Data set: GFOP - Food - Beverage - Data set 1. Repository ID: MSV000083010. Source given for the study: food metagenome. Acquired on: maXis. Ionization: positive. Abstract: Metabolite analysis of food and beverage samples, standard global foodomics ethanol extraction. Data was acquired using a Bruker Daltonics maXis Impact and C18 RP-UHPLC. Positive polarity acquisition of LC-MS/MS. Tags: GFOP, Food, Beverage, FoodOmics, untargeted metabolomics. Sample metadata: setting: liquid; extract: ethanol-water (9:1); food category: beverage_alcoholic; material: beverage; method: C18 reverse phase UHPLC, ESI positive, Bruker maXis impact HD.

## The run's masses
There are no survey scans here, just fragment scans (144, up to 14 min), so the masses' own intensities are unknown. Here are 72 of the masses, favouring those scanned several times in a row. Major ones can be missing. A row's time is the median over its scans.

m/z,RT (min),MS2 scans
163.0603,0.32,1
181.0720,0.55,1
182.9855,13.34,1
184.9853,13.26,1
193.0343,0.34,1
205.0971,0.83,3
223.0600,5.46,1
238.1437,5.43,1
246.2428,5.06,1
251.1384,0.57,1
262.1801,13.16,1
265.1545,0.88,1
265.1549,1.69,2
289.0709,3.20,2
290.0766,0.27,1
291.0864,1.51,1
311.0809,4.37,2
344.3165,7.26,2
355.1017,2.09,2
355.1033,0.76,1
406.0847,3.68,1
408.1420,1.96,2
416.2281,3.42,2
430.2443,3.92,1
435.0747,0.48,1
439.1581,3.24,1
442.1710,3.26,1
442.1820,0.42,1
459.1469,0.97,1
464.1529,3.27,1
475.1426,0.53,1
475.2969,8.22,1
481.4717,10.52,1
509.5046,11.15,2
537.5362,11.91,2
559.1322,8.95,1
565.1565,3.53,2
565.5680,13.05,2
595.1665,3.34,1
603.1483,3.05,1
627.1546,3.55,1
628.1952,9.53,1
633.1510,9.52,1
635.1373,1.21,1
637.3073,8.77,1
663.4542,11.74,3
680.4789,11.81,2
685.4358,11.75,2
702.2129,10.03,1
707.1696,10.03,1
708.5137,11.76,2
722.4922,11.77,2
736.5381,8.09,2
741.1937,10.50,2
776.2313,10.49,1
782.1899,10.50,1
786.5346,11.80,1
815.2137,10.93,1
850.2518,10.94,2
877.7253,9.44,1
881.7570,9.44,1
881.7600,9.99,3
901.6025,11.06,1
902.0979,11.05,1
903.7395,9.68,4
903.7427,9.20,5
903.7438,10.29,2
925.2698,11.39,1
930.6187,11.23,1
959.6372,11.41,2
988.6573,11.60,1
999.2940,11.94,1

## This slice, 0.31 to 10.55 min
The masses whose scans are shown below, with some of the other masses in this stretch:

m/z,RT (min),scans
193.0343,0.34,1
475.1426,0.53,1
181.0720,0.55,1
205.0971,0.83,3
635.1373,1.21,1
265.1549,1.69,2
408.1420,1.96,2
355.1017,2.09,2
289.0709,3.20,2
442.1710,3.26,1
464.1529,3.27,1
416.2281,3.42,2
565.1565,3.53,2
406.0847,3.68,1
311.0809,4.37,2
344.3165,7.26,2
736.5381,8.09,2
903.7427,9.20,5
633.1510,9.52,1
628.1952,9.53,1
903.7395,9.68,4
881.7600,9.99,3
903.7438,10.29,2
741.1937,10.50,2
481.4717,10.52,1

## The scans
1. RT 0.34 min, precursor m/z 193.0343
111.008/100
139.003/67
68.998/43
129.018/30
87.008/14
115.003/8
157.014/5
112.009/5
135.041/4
Citric acid, C6H8O7, [M+H]+, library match (level 2). SMILES O=C(O)CC(O)(CC(=O)O)C(=O)O Stereochemistry is not determined.
Peak formulas, by exact mass:
  87.008 = C3H3O3+
  111.008 = C5H3O3+
  115.003 = C4H3O4+ (C2H6O3 lost)
  129.018 = C5H5O4+ (CH2O2 + H2O lost)

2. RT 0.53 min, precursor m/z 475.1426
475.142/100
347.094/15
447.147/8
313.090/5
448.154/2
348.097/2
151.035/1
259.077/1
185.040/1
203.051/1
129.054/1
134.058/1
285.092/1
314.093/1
Likely formula C18H28O13 ([M+Na]+, ion C18H28NaO13+). Confidence 0.93.
Ranked candidates for C18H28O13 [M+Na]+:
  CC1=C(OC2OC(CO)C(OC3OC(CO)C(O)C(O)C3O)C(O)C2O)C(=O)C(C)O1: 24%
  CC1=C(OC2OC(COC3OC(CO)C(O)C(O)C3O)C(O)C(O)C2O)C(=O)C(C)O1 (in silico): 14%
  something else: 62%
Peak formulas, by exact mass:
  129.054 = C6H9O3+
  313.090 = C12H18NaO8+
  347.094 = C12H20NaO10+
  447.147 = C17H28NaO12+ (CO lost)
  475.142 = C18H28NaO13+ precursor

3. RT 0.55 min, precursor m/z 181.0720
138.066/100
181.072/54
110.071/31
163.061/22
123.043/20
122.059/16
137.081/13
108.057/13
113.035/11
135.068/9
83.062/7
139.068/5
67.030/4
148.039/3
[M+H]+ of Theobromine (C7H8N4O2); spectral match. Cn1cnc2c1c(=O)[nH]c(=O)n2C.
Peak formulas, by exact mass:
  108.057 = C5H6N3+ (C2H3NO2 lost)
  110.071 = C5H8N3+ (C2HNO2 lost)
  113.035 = C4H5N2O2+ (C3H4N2 lost)
  122.059 = C5H6N4+•
  138.066 = C6H8N3O+ (HNCO lost)
  163.061 = C7H7N4O+ (H2O lost)
  181.072 = C7H9N4O2+ precursor

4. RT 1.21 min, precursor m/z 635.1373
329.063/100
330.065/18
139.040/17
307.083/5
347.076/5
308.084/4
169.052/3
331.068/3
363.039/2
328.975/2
Ion formula C30H28NaO14+; adduct and structure open. Confidence 1.00.
Peak formulas, by exact mass:
  329.063 = C15H14NaO7+
  347.076 = C17H15O8+

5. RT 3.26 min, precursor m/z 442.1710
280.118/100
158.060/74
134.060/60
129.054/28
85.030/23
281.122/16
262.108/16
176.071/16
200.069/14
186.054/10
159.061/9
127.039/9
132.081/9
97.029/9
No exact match. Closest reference: amygdalin, N#CC(OC1OC(COC2OC(CO)C(O)C(O)C2O)C(O)C(O)C1O)c1ccccc1 ([M+H]+ 458.1657), shifted by -15.9949 (-O). (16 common, 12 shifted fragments) Formula C20H27NO10, [M+H]+. Most simply one oxygen fewer (a deoxy form), position undetermined. The formula is firmer than the structure.
Peak formulas, by exact mass:
  97.029 = C5H5O2+
  127.039 = C6H7O3+
  129.054 = C6H9O3+
  134.060 = C8H8NO+
  158.060 = C10H8NO+
  176.071 = C10H10NO2+
  186.054 = C11H8NO2+
  262.108 = C14H16NO4+
  280.118 = C14H18NO5+

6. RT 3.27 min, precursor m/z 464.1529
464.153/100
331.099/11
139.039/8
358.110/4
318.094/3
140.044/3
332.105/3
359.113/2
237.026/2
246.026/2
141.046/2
Comes out with scan 5, and the two masses fit one molecule, C20H27NO10, as [M+H]+ there and [M+Na]+ here. That would make the ion C20H27NNaO10+.
Ranked candidates for C20H27NO10 [M+Na]+:
  Mandelonitrile rutinoside, CC1OC(OCC2OC(OC(C#N)c3ccccc3)C(O)C(O)C2O)C(O)C(O)C1O: 17%
  CC1OC(OC2C(OC(C#N)c3ccccc3)OC(CO)C(O)C2O)C(O)C(O)C1O (in silico): 15%
  something else: 68%
Peak formulas, by exact mass:
  139.039 = C7H7O3+
  237.026 = C10H7NO6+•
  318.094 = C14H17NNaO6+
  331.099 = C12H20NaO9+
  358.110 = C13H21NNaO9+
  359.113 = C19H19O7+
  464.153 = C20H27NNaO10+ precursor

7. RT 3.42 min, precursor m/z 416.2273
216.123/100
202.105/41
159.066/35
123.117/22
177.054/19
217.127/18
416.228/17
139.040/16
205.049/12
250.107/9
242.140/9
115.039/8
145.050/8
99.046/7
Likely formula C20H33NO8 ([M+H]+, ion C20H34NO8+). Confidence 0.95.
Ranked candidates for C20H33NO8 [M+H]+:
  COC(=O)CCC(=O)OCCN1C(C)(C)CC(OC(=O)CCC(=O)O)CC1(C)C (in silico): 17%
  something else: 83%
Peak formulas, by exact mass:
  115.039 = C5H7O3+
  123.117 = C9H15+
  139.040 = C7H7O3+
  145.050 = C6H9O4+
  159.066 = C7H11O4+
  177.054 = C10H9O3+
  205.049 = C11H9O4+
  216.123 = C10H18NO4+
  416.228 = C20H34NO8+ precursor

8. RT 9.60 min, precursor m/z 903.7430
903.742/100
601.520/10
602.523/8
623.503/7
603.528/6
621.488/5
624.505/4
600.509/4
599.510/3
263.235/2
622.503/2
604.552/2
Likely formula C57H100O6 ([M+Na]+, ion C57H100NaO6+). Confidence 0.95. Class: Glycerolipids.
Peak formulas, by exact mass:
  263.235 = C16H32NaO+
  601.520 = C39H69O4+
  903.742 = C57H100NaO6+ precursor

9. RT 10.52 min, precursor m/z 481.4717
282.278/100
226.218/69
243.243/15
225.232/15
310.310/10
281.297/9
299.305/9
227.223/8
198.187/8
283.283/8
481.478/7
Likely formula C30H60N2O2 ([M+H]+, ion C30H61N2O2+). Confidence 0.97.
Ranked candidates for C30H60N2O2 [M+H]+:
  CCCCCCCCCCCCCCCC(=O)NCCNC(=O)CCCCCCCCCCC (in silico): 18%
  something else: 82%
Peak formulas, by exact mass:
  243.243 = C14H31N2O+
  282.278 = C18H36NO+
  299.305 = C18H39N2O+
  310.310 = C20H40NO+
  481.478 = C30H61N2O2+ precursor

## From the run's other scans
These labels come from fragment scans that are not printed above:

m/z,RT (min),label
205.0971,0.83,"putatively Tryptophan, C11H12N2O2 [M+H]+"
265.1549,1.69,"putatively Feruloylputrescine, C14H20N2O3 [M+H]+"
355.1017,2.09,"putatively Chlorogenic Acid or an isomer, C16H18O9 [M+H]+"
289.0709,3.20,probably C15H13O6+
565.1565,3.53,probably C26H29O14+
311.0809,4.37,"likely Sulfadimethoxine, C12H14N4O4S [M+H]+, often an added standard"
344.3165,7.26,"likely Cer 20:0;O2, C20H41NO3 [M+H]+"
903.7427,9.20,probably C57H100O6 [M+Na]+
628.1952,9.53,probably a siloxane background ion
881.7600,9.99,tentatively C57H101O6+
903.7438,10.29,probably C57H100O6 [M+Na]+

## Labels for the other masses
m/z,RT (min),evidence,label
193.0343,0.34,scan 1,"putatively Citric acid, C6H8O7 [M+H]+"
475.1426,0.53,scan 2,probably C18H28O13 [M+Na]+
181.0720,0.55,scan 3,"putatively Theobromine, C7H8N4O2 [M+H]+"
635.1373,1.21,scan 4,C30H28NaO14+
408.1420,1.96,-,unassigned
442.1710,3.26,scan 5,probably C20H27NO10 [M+H]+
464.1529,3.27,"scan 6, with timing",probably [M+Na]+ of the molecule that gives 442.1710 (C20H27NO10)
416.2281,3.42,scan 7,probably C20H33NO8 [M+H]+
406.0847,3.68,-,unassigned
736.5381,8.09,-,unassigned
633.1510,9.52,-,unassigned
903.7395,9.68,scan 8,probably C57H100O6 [M+Na]+
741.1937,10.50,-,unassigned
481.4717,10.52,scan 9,probably C30H60N2O2 [M+H]+

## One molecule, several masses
- At 3.26 min, 2 masses probably come from one molecule, C20H27NO10: 442.1710 [M+H]+ and 464.1529 [M+Na]+.